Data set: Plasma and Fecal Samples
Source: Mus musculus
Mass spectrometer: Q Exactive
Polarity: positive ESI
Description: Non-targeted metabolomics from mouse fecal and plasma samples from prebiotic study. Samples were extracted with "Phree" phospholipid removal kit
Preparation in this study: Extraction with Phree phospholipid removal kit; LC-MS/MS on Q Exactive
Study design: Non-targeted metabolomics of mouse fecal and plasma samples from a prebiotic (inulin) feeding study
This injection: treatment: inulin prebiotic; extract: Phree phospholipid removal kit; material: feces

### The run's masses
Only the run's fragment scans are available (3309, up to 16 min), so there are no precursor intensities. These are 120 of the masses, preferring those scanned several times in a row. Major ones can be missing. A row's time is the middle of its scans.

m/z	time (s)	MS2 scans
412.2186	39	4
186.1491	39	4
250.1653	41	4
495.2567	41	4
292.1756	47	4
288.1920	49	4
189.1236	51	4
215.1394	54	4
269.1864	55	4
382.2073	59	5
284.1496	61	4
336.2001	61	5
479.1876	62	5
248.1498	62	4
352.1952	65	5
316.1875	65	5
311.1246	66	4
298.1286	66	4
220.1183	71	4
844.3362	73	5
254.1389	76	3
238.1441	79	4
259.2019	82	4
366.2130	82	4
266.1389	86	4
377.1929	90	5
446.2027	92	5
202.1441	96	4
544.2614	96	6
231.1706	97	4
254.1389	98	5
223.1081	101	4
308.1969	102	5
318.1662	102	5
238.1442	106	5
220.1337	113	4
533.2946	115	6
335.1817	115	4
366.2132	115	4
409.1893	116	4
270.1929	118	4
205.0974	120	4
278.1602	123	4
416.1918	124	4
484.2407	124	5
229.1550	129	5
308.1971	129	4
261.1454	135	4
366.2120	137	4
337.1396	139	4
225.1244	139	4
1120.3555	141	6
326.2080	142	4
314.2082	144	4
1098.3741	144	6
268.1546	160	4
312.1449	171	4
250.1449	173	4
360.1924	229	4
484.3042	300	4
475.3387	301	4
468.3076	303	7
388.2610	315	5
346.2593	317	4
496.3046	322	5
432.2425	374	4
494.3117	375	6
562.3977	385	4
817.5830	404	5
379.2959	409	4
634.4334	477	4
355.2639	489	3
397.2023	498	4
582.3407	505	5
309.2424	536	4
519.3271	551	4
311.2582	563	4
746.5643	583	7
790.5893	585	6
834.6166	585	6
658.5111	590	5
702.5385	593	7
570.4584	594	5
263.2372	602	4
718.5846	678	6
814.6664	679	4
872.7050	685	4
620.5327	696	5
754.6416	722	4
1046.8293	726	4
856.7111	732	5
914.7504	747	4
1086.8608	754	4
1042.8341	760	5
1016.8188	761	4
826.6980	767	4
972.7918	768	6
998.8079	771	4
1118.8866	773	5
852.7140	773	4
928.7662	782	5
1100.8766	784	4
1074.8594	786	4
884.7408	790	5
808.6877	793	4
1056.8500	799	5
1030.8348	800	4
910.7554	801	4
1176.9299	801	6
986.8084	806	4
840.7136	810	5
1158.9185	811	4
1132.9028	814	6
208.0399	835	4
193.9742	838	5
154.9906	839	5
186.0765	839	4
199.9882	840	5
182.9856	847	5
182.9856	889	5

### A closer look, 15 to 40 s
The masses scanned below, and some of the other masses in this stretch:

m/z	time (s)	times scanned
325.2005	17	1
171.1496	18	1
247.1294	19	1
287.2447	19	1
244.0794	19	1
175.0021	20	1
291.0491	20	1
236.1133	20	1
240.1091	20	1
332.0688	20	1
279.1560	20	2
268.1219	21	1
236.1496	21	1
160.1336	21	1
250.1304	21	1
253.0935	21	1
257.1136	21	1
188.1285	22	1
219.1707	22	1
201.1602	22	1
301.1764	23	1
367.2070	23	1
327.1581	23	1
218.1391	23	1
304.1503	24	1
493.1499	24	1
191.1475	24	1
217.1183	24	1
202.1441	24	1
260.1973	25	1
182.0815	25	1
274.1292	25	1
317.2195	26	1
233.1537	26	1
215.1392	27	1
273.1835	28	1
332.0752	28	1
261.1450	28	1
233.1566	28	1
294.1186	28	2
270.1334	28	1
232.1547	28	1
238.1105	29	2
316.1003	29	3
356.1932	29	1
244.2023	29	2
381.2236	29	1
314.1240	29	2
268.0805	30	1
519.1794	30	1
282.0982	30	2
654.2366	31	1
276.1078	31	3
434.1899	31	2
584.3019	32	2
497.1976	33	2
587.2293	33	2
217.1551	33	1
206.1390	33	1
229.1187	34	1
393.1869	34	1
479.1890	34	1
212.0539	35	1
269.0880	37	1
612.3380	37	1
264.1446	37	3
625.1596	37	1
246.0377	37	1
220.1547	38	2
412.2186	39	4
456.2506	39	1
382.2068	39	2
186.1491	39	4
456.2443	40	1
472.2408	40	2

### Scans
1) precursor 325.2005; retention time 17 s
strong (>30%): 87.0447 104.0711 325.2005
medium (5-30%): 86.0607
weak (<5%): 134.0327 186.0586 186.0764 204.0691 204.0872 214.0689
Tentatively N1,N12-Diacetylspermine, CC(=O)NCCCNCCCCNCCCNC(C)=O (C14H30N4O2, [M+K]+). Another ion of the same compound would help confirm this.
Fragment ions: 325.2005 C14H30KN4O2+ (precursor) | 104.0711 C4H10NO2+ | 87.0447 C4H7O2+ | 86.0607 C4H8NO+

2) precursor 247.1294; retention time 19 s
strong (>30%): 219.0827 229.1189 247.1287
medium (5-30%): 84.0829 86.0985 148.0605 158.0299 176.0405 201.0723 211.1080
Ion formula probably C10H19N2O5+. This scan alone may not settle the call.

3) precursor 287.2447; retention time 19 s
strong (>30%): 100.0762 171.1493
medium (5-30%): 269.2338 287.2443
Appears at about the same time as scan 1, and the two masses fit one molecule, C14H30N4O2, as [M+K]+ there and [M+H]+ here. [M+H]+ of C14H30N4O2, probably N1,N12-Diacetylspermine, CC(=O)NCCCNCCCCNCCCNC(C)=O.
Possible structures for C14H30N4O2 [M+H]+ (probability): N1,N12-Diacetylspermine, CC(=O)NCCCNCCCCNCCCNC(C)=O: 0.73 | something else: 0.27
Fragment ions: 287.2443 C14H31N4O2+ (precursor) | 269.2338 C14H29N4O+ | 171.1493 C9H19N2O+ | 100.0762 C5H10NO+

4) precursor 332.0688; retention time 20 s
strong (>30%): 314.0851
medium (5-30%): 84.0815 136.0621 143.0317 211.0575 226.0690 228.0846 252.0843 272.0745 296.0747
By mass alone: 84.0815 C5H10N+. No confident formula. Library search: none.

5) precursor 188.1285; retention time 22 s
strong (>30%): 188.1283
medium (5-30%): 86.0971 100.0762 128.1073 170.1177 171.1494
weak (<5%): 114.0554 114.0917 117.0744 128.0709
Ion formula C9H18NO3+; adduct and structure open.
Fragment ions: 188.1283 C9H18NO3+ (precursor) | 170.1177 C9H16NO2+ | 128.1073 C7H14NO+ | 128.0709 C6H10NO2+ | 114.0917 C6H12NO+ | 114.0554 C5H8NO2+ | 100.0762 C5H10NO+ | 86.0971 C5H12N+

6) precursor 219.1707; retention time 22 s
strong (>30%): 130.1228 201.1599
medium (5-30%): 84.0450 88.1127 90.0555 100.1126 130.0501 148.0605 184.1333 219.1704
Ion C10H23N2O3+, likely [M+H]+ of C10H22N2O3; structure open.
Fragment ions: 219.1704 C10H23N2O3+ (precursor) | 201.1599 C10H21N2O2+ | 184.1333 C10H18NO2+ | 130.1228 C7H16NO+ | 100.1126 C6H14N+ | 90.0555 C3H8NO2+ | 88.1127 C5H14N+ | 84.0450 C4H6NO+

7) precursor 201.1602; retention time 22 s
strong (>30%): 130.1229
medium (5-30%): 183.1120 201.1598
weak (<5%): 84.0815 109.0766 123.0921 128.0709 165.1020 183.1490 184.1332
Appears at about the same time as scan 6, and the two masses fit one molecule, C10H22N2O3, as [M+H]+ there and [M+H-H2O]+ here. That would make the ion C10H21N2O2+.
Fragment ions: 201.1598 C10H21N2O2+ (precursor) | 183.1490 C10H19N2O+ | 130.1229 C7H16NO+ | 123.0921 C7H11N2+

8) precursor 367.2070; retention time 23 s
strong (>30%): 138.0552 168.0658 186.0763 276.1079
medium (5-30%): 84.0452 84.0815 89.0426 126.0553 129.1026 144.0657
Ion formula probably C14H28N6NaO4+. Another ion of the same compound would help confirm this.
Fragment ions: 168.0658 C8H10NO3+ | 144.0657 C6H10NO3+ | 138.0552 C7H8NO2+ | 129.1026 C6H13N2O+ | 126.0553 C6H8NO2+ | 84.0815 C5H10N+ | 84.0452 C4H6NO+

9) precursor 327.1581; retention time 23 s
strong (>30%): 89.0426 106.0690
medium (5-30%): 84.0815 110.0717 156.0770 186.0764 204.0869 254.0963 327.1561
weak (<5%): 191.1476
By mass alone: 156.0770 C6H10N3O2+, 110.0717 C5H8N3+, 84.0815 C5H10N+. Ranked ion formulas (unconfirmed): C12H27N2O6S+ 0.11. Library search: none.

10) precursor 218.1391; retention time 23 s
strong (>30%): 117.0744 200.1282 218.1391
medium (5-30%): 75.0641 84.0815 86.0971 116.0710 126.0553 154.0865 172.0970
Ion formula C10H20NO4+; adduct and structure open.
Possible structures for C10H21NO5 [M+H-H2O]+ (probability): 2-(butylamino)-3,4,5,6-tetrahydroxyhexanal, CCCCNC(C=O)C(O)C(O)C(O)CO: 0.10 | something else: 0.90
Fragment ions: 218.1391 C10H20NO4+ (precursor) | 200.1282 C10H18NO3+ | 172.0970 C8H14NO3+ | 154.0865 C8H12NO2+ | 116.0710 C5H10NO2+ | 86.0971 C5H12N+ | 84.0815 C5H10N+

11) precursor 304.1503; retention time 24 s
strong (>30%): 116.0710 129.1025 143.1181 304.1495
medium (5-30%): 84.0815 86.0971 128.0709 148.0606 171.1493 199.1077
Ion C12H22N3O6+, likely [M+H]+ of C12H21N3O6; structure open.
Fragment ions: 304.1495 C12H22N3O6+ (precursor) | 199.1077 C9H15N2O3+ | 171.1493 C9H19N2O+ | 148.0606 C5H10NO4+ | 143.1181 C7H15N2O+ | 129.1025 C6H13N2O+ | 128.0709 C6H10NO2+ | 116.0710 C5H10NO2+ | 86.0971 C5H12N+ | 84.0815 C5H10N+

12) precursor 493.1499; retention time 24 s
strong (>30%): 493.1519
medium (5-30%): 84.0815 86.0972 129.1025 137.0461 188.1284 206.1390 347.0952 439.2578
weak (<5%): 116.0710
By mass alone: 137.0461 C5H5N4O+, 129.1025 C6H13N2O+, 116.0710 C5H10NO2+, 86.0972 C5H12N+, 84.0815 C5H10N+. Commonly read as 86.0972 (leucine or isoleucine immonium), 84.0815 (lysine or pipecolate immonium), though other structures fit. No confident formula. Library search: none.

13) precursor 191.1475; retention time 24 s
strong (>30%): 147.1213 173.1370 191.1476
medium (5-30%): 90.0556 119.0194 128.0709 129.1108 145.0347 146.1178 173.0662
Losses from the precursor: H2O to 173.1370. No confident formula. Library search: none.

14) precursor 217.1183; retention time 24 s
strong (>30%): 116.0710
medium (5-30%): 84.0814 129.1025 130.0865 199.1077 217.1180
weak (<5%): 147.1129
Ion C9H17N2O4+, likely [M+H]+ of C9H16N2O4; structure open. Likely class: Carboxylic acids and derivatives.
Fragment ions: 217.1180 C9H17N2O4+ (precursor) | 199.1077 C9H15N2O3+ | 147.1129 C6H15N2O2+ | 130.0865 C6H12NO2+ | 129.1025 C6H13N2O+ | 116.0710 C5H10NO2+ | 84.0814 C5H10N+

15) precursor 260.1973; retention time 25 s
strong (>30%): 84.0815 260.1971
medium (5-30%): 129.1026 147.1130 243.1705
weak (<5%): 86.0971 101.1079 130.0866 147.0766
[M+H]+ of H-Lys-Leu-OH (C12H25N3O3); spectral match. CC(C)CC(NC(=O)C(N)CCCCN)C(=O)O Ambiguous: Lysyl-Isoleucine (CCC(C)C(NC(=O)C(N)CCCCN)C(=O)O) fits too. (Organic acids and derivatives > Carboxylic acids and derivatives).
Fragment ions: 260.1971 C12H26N3O3+ (precursor) | 243.1705 C12H23N2O3+ | 147.1130 C6H15N2O2+ | 147.0766 C5H11N2O3+ | 130.0866 C6H12NO2+ | 129.1026 C6H13N2O+ | 101.1079 C5H13N2+ | 86.0971 C5H12N+ | 84.0815 C5H10N+

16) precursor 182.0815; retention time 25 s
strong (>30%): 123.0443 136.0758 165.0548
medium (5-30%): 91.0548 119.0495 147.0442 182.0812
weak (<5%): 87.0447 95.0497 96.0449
Level 2: Tyrosine | C9H11NO3 | [M+H]+ | C(N)(Cc1ccc(O)cc1)C(=O)O No standard was run, so an isomer is possible. Class: Carboxylic acids and derivatives.
Fragment ions: 182.0812 C9H12NO3+ (precursor) | 165.0548 C9H9O3+ | 147.0442 C9H7O2+ | 136.0758 C8H10NO+ | 123.0443 C7H7O2+ | 119.0495 C8H7O+ | 95.0497 C6H7O+ | 91.0548 C7H7+

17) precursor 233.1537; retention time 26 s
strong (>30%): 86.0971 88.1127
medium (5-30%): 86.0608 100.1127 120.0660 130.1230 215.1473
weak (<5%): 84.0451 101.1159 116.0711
By mass alone: 100.1127 C6H14N+, 88.1127 C5H14N+, 86.0971 C5H12N+. Commonly read as 86.0971 (leucine or isoleucine immonium), though other structures fit. No confident formula. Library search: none.

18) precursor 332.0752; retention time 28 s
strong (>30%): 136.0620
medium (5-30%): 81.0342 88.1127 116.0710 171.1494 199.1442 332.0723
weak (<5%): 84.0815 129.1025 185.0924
Ion formula probably C11H19KNO8+. Another ion of the same compound would help confirm this. Some main peaks are unassigned, so the spectrum may be mixed.

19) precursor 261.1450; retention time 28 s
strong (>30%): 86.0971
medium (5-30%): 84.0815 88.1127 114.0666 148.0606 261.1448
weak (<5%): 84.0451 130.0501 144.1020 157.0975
Tentative: Leu-Glu (C11H20N2O5, [M+H]+), CC(C)CC(N)C(=O)NC(CCC(=O)O)C(=O)O, or a close isomer. Alternative with the same formula: Isoleucylglutamate (CCC(C)C(N)C(=O)NC(CCC(=O)O)C(=O)O).
Fragment ions: 261.1448 C11H21N2O5+ (precursor) | 148.0606 C5H10NO4+ | 130.0501 C5H8NO3+ | 86.0971 C5H12N+ | 84.0815 C5H10N+ | 84.0451 C4H6NO+

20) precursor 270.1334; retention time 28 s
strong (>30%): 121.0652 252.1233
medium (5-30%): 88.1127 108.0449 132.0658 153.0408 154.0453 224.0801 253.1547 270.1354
Ion C13H20NO5+, likely [M+H]+ of C13H19NO5; structure open.
Fragment ions: 270.1354 C13H20NO5+ (precursor) | 252.1233 C13H18NO4+ | 132.0658 C5H10NO3+ | 121.0652 C8H9O+ | 108.0449 C6H6NO+ | 88.1127 C5H14N+

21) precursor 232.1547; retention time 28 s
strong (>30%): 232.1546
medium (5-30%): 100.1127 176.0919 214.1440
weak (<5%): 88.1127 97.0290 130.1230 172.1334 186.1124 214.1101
Ion formula C11H22NO4+; adduct and structure open.
Fragment ions: 232.1546 C11H22NO4+ (precursor) | 214.1440 C11H20NO3+ | 186.1124 C9H16NO3+ | 176.0919 C7H14NO4+ | 172.1334 C9H18NO2+ | 130.1230 C7H16NO+ | 100.1127 C6H14N+ | 97.0290 C5H5O2+ | 88.1127 C5H14N+

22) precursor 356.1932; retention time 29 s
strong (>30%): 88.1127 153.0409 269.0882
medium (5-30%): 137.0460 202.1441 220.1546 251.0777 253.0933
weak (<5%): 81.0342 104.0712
By mass alone: 137.0460 C5H5N4O+, 88.1127 C5H14N+. No confident formula. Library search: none.

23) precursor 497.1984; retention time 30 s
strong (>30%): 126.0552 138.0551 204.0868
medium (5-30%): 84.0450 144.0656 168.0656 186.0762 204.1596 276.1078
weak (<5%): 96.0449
[M+H]+ of (NAG)(NAM)-None (C19H32N2O13); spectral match. CC(=O)NC1C(OC2C(CO)OC(O)C(NC(C)=O)C2OC(C)C(=O)O)OC(CO)C(O)C1O No standard was run, so an isomer is possible.
Fragment ions: 276.1078 C11H18NO7+ | 204.0868 C8H14NO5+ HexNAc oxonium | 186.0762 C8H12NO4+ | 168.0656 C8H10NO3+ | 144.0656 C6H10NO3+ | 138.0551 C7H8NO2+ | 126.0552 C6H8NO2+ | 84.0450 C4H6NO+

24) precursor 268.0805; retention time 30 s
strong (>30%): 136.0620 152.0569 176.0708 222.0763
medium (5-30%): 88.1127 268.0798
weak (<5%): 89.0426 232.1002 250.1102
Losses from the precursor: CH2O2 to 222.0763. By mass alone: 136.0620 C5H6N5+. Commonly read as 136.0620 (protonated adenine), though other structures fit. No confident formula. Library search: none.

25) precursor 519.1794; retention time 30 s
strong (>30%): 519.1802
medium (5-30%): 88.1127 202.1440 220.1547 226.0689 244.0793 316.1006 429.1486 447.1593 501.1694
Comes out with scan 23, and together they fit one molecule, C19H32N2O13, as [M+H]+ there and [M+Na]+ here. [M+Na]+ of C19H32N2O13, probably (NAG)(NAM)-None, CC(=O)NC1C(OC2C(CO)OC(O)C(NC(C)=O)C2OC(C)C(=O)O)OC(CO)C(O)C1O. Likely class: Organooxygen compounds.
Possible structures for C19H32N2O13 [M+Na]+ (probability): (NAG)(NAM)-None, CC(=O)NC1C(OC2C(CO)OC(O)C(NC(C)=O)C2OC(C)C(=O)O)OC(CO)C(O)C1O: 0.73 | CC(=O)NC(C=O)C(OC(C)C(=O)O)C(OC1OC(CO)C(O)C(O)C1NC(C)=O)C(O)CO: 0.10 | beta-MurNAc-(1->4)-GlcpNAc, CC(=O)NC1C(O)OC(CO)C(OC2OC(CO)C(O)C(OC(C)C(=O)O)C2NC(C)=O)C1O: 0.03 | something else: 0.14
Fragment ions: 519.1802 C19H32N2NaO13+ (precursor) | 501.1694 C19H30N2NaO12+ | 447.1593 C16H28N2NaO11+ | 429.1486 C16H26N2NaO10+ | 316.1006 C11H19NNaO8+ | 244.0793 C8H15NNaO6+ | 226.0689 C8H13NNaO5+ | 220.1547 C10H22NO4+ | 202.1440 C10H20NO3+ | 88.1127 C5H14N+

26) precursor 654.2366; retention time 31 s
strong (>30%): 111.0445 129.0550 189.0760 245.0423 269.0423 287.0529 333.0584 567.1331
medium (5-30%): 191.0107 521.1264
By mass alone: 129.0550 C6H9O3+, 111.0445 C6H7O2+. Ranked ion formulas (unconfirmed): C23H45NO18P+ 0.20; C28H41NNaO15+ 0.11. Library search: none.

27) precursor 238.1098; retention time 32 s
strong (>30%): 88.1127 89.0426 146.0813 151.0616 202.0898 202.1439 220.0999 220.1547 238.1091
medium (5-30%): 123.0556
Ion C9H20NO4S+, likely [M+H]+ of C9H19NO4S; structure open.
Possible structures for C9H19NO4S [M+H]+ (probability): CSCCCNCC(=O)C(O)C(O)CO (in silico): 0.19 | something else: 0.81
Fragment ions: 238.1091 C9H20NO4S+ (precursor) | 220.0999 C9H18NO3S+ | 202.0898 C9H16NO2S+ | 146.0813 C6H12NO3+ | 89.0426 C4H9S+ | 88.1127 C5H14N+

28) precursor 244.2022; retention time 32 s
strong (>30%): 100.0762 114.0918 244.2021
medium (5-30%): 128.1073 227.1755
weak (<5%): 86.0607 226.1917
Ion formula C12H26N3O2+; adduct and structure open. Likely class: Carboxylic acids and derivatives.
Fragment ions: 244.2021 C12H26N3O2+ (precursor) | 227.1755 C12H23N2O2+ | 128.1073 C7H14NO+ | 114.0918 C6H12NO+ | 100.0762 C5H10NO+

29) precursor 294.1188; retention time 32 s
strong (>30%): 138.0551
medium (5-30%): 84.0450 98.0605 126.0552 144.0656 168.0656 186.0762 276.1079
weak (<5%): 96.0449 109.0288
N-Acetylmuramic Acid, C11H19NO8, [M+H]+, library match (level 2). SMILES CC(=O)NC1C(O)OC(CO)C(O)C1OC(C)C(=O)O No standard was run, so an isomer is possible.
Fragment ions: 276.1079 C11H18NO7+ | 186.0762 C8H12NO4+ | 168.0656 C8H10NO3+ | 144.0656 C6H10NO3+ | 138.0551 C7H8NO2+ | 126.0552 C6H8NO2+ | 109.0288 C6H5O2+ | 98.0605 C5H8NO+ | 96.0449 C5H6NO+ | 84.0450 C4H6NO+

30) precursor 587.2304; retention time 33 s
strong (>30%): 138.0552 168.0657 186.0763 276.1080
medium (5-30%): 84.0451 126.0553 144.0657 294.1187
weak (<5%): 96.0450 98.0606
Elutes with scan 29, and the two masses fit one molecule, C11H19NO8, as [M+H]+ there and [2M+H]+ here. So this ion is probably C22H39N2O16+.
Fragment ions: 294.1187 C11H20NO8+ | 276.1080 C11H18NO7+ | 186.0763 C8H12NO4+ | 168.0657 C8H10NO3+ | 144.0657 C6H10NO3+ | 138.0552 C7H8NO2+ | 126.0553 C6H8NO2+ | 98.0606 C5H8NO+ | 84.0451 C4H6NO+

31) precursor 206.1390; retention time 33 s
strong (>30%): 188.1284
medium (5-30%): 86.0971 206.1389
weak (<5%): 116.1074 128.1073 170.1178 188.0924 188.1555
Ion C9H20NO4+, likely [M+H]+ of C9H19NO4; structure open.
Possible structures for C9H19NO4 [M+H]+ (probability): 1-butylpiperidine-2,3,4,5-tetrol, CCCCN1CC(O)C(O)C(O)C1O: 0.14 | something else: 0.86
Fragment ions: 206.1389 C9H20NO4+ (precursor) | 188.1284 C9H18NO3+ | 170.1178 C9H16NO2+ | 86.0971 C5H12N+

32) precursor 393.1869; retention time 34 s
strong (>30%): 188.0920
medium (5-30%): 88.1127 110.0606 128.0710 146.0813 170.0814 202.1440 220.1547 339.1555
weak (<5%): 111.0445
Ion C16H29N2O9+, likely [M+H]+ of C16H28N2O9; structure open. Likely class: Organooxygen compounds.
Possible structures for C16H28N2O9 [M+H]+ (probability): CC(=O)NC1C(O)C(C)OC(OC2C(O)C(C)OC(O)C2NC(C)=O)C1O (in silico): 0.11 | alpha-FucpNAc-(1->3)-FucpNAc, CC(=O)NC1C(OC2C(O)C(C)OC(O)C2NC(C)=O)OC(C)C(O)C1O: 0.03 | something else: 0.86
Fragment ions: 339.1555 C16H23N2O6+ | 220.1547 C10H22NO4+ | 202.1440 C10H20NO3+ | 188.0920 C8H14NO4+ | 170.0814 C8H12NO3+ | 146.0813 C6H12NO3+ | 128.0710 C6H10NO2+ | 111.0445 C6H7O2+ | 110.0606 C6H8NO+ | 88.1127 C5H14N+

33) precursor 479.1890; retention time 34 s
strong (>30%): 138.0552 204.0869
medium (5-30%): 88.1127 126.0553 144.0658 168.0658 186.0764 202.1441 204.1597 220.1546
[M+H-H2O]+ of C19H32N2O13; probably (NAG)(NAM)-None, CC(=O)NC1C(OC2C(CO)OC(O)C(NC(C)=O)C2OC(C)C(=O)O)OC(CO)C(O)C1O or a near isomer. Likely class: Organooxygen compounds.
Possible structures (probability): (NAG)(NAM)-None, CC(=O)NC1C(OC2C(CO)OC(O)C(NC(C)=O)C2OC(C)C(=O)O)OC(CO)C(O)C1O as [M+H-H2O]+: 0.24 | (NAG)(anNAM)-None, CC(=O)NC1C(OC2C3COC(O3)C(NC(C)=O)C2OC(C)C(=O)O)OC(CO)C(O)C1O as [M+H]+: 0.07 | beta-MurNAc-(1->4)-GlcpNAc, CC(=O)NC1C(O)OC(CO)C(OC2OC(CO)C(O)C(OC(C)C(=O)O)C2NC(C)=O)C1O as [M+H-H2O]+: 0.07 | CC(=O)NC1C(OC(=O)C(C)OC2C(O)C(CO)OC(O)C2NC(C)=O)OC(CO)C(O)C1O as [M+H-H2O]+: 0.03 | something else: 0.59
Fragment ions: 220.1546 C10H22NO4+ | 204.1597 C10H22NO3+ | 204.0869 C8H14NO5+ | 202.1441 C10H20NO3+ | 186.0764 C8H12NO4+ | 168.0658 C8H10NO3+ | 144.0658 C6H10NO3+ | 138.0552 C7H8NO2+ | 126.0553 C6H8NO2+ | 88.1127 C5H14N+

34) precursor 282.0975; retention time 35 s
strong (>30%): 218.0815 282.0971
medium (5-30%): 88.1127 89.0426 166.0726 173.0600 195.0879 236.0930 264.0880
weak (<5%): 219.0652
Ion C13H16NO6+, likely [M+H]+ of C13H15NO6; structure open. Likely class: Carboxylic acids and derivatives.
Fragment ions: 282.0971 C13H16NO6+ (precursor) | 264.0880 C13H14NO5+ | 236.0930 C12H14NO4+ | 219.0652 C12H11O4+ | 218.0815 C12H12NO3+ | 173.0600 C11H9O2+

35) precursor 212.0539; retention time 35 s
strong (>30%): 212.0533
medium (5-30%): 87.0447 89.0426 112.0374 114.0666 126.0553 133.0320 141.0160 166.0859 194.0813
Ion formula probably C7H11NNaO5+. Another ion of the same compound would help confirm this.

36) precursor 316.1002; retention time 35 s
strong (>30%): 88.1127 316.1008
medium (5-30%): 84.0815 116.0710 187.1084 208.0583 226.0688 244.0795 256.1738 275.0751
Appears at about the same time as scan 29, and the two masses fit one molecule, C11H19NO8, as [M+H]+ there and [M+Na]+ here. [M+Na]+ of C11H19NO8; probably N-Acetylmuramic Acid, CC(=O)NC1C(O)OC(CO)C(O)C1OC(C)C(=O)O or a near isomer.
Possible structures for C11H19NO8 [M+Na]+ (probability): N-Acetylmuramic Acid, CC(=O)NC1C(O)OC(CO)C(O)C1OC(C)C(=O)O: 0.53 | 2-Acetamido-4-O-(1-carboxyethyl)-2-deoxyglucose, CC(=O)NC1C(O)OC(CO)C(OC(C)C(=O)O)C1O: 0.03 | CC(=O)NC1C(O)OC(CO)C(O)C1OC(=O)C(C)O: 0.03 | something else: 0.41
Fragment ions: 316.1008 C11H19NNaO8+ (precursor) | 275.0751 C9H16NaO8+ | 244.0795 C8H15NNaO6+ | 226.0688 C8H13NNaO5+ | 208.0583 C8H11NNaO4+ | 116.0710 C5H10NO2+ | 88.1127 C5H14N+ | 84.0815 C5H10N+

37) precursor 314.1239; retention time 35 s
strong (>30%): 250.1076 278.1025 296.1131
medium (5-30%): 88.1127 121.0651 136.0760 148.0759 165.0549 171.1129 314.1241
Ion C14H20NO7+, likely [M+H]+ of C14H19NO7; structure open. Likely class: Carboxylic acids and derivatives.
Possible structures for C14H19NO7 [M+H]+ (probability): O=C(O)C(Cc1ccc(O)cc1)NCC1(O)OCC(O)C1O (in silico): 0.13 | O=C(O)C(Cc1ccc(O)cc1)NCC(=O)C(O)C(O)CO (in silico): 0.06 | something else: 0.81
Fragment ions: 314.1241 C14H20NO7+ (precursor) | 296.1131 C14H18NO6+ | 278.1025 C14H16NO5+ | 250.1076 C13H16NO4+ | 165.0549 C9H9O3+ | 148.0759 C9H10NO+ | 136.0760 C8H10NO+ | 121.0651 C8H9O+ | 88.1127 C5H14N+

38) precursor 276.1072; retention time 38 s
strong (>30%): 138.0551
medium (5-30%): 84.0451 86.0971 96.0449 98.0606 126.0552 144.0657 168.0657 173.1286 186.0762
Elutes with scan 29, and the two masses fit one molecule, C11H19NO8, as [M+H]+ there and [M+H-H2O]+ here. [M+H-H2O]+ of C11H19NO8, probably N-Acetylmuramic Acid, CC(=O)NC1C(O)OC(CO)C(O)C1OC(C)C(=O)O. Likely class: Organooxygen compounds.
Possible structures (probability): N-Acetylmuramic Acid, CC(=O)NC1C(O)OC(CO)C(O)C1OC(C)C(=O)O as [M+H-H2O]+: 0.76 | CC(O)=NC1C2OCC(O2)C(O)C1OC(C)C(=O)O as [M+H]+: 0.13 | something else: 0.11
Fragment ions: 186.0762 C8H12NO4+ | 168.0657 C8H10NO3+ | 144.0657 C6H10NO3+ | 138.0551 C7H8NO2+ | 126.0552 C6H8NO2+ | 98.0606 C5H8NO+ | 96.0449 C5H6NO+ | 86.0971 C5H12N+ | 84.0451 C4H6NO+

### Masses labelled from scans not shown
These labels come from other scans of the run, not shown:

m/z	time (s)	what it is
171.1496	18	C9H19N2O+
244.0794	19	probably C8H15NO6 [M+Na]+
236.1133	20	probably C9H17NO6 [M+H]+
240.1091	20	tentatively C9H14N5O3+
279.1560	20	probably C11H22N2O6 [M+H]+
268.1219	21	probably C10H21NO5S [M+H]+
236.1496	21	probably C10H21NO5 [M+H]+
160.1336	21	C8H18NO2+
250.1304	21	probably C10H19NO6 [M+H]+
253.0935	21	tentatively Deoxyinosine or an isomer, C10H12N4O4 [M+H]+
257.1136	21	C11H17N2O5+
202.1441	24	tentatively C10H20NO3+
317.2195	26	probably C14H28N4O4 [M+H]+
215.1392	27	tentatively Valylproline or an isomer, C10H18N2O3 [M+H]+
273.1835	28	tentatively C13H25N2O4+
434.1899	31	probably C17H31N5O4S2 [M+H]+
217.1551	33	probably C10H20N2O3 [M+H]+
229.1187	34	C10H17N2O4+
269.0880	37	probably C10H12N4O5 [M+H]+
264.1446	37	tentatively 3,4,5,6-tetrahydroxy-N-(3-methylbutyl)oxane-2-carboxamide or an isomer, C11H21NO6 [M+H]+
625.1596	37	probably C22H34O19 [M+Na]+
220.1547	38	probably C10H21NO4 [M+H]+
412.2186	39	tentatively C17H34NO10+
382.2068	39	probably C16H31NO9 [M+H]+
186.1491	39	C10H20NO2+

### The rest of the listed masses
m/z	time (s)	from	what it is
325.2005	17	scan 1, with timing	probably [M+K]+ of the molecule that gives 287.2447 (likely N1,N12-Diacetylspermine)
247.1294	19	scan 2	tentatively C10H19N2O5+
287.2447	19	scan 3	likely N1,N12-Diacetylspermine, C14H30N4O2 [M+H]+
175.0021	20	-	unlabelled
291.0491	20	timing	probably [M+K]+ of the molecule that gives 253.0935 (tentatively Deoxyinosine or an isomer)
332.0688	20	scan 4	unlabelled
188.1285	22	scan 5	C9H18NO3+
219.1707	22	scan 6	probably C10H22N2O3 [M+H]+
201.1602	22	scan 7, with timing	probably [M+H-H2O]+ of the molecule that gives 219.1707 (C10H22N2O3)
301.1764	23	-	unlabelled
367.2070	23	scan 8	tentatively C14H28N6NaO4+
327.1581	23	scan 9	unlabelled
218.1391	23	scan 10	C10H20NO4+
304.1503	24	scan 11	probably C12H21N3O6 [M+H]+
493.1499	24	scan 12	unlabelled
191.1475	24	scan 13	unlabelled
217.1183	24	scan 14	probably C9H16N2O4 [M+H]+
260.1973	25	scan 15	putatively H-Lys-Leu-OH or an isomer, C12H25N3O3 [M+H]+
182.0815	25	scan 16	putatively Tyrosine, C9H11NO3 [M+H]+
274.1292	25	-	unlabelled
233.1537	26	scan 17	unlabelled
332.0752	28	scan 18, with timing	probably [M+K]+ of the molecule that gives 294.1186 (putatively N-Acetylmuramic Acid)
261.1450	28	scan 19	tentatively Leu-Glu or an isomer, C11H20N2O5 [M+H]+
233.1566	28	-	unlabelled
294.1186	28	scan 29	putatively N-Acetylmuramic Acid, C11H19NO8 [M+H]+
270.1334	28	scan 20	probably C13H19NO5 [M+H]+
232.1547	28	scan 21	C11H22NO4+
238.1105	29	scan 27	probably C9H19NO4S [M+H]+
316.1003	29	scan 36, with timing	probably [M+Na]+ of the molecule that gives 294.1186 (putatively N-Acetylmuramic Acid)
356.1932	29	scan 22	unlabelled
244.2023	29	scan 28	C12H26N3O2+
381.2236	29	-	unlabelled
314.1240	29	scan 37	probably C14H19NO7 [M+H]+
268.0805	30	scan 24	unlabelled
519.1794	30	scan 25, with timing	probably [M+Na]+ of the molecule that gives 497.1976 (putatively (NAG)(NAM)-None)
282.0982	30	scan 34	probably C13H15NO6 [M+H]+
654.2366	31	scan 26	unlabelled
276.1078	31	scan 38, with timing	probably [M+H-H2O]+ of the molecule that gives 294.1186 (putatively N-Acetylmuramic Acid)
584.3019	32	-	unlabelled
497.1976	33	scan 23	putatively (NAG)(NAM)-None, C19H32N2O13 [M+H]+
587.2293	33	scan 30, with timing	probably [2M+H]+ of the molecule that gives 294.1186 (putatively N-Acetylmuramic Acid)
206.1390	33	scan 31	probably C9H19NO4 [M+H]+
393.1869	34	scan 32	probably C16H28N2O9 [M+H]+
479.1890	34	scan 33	likely (NAG)(NAM)-None or an isomer, C19H32N2O13 [M+H-H2O]+
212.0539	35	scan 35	tentatively C7H11NNaO5+
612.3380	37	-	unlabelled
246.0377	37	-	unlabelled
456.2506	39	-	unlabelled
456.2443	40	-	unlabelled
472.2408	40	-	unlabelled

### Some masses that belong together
- At 19 s, 2 masses probably come from one molecule, likely N1,N12-Diacetylspermine (C14H30N4O2): 287.2447 [M+H]+ and 325.2005 [M+K]+.
- At 21 s, 2 masses probably come from one molecule, tentatively Deoxyinosine or an isomer (C10H12N4O4): 253.0935 [M+H]+ and 291.0491 [M+K]+.
- At 22 s, 2 masses probably come from one molecule, C10H22N2O3: 219.1707 [M+H]+ and 201.1602 [M+H-H2O]+.
- At 28 s, 5 masses probably come from one molecule, putatively N-Acetylmuramic Acid (C11H19NO8): 294.1186 [M+H]+, 316.1003 [M+Na]+, 332.0752 [M+K]+, 276.1078 [M+H-H2O]+ and 587.2293 [2M+H]+.
- At 33 s, 2 masses probably come from one molecule, putatively (NAG)(NAM)-None (C19H32N2O13): 497.1976 [M+H]+ and 519.1794 [M+Na]+.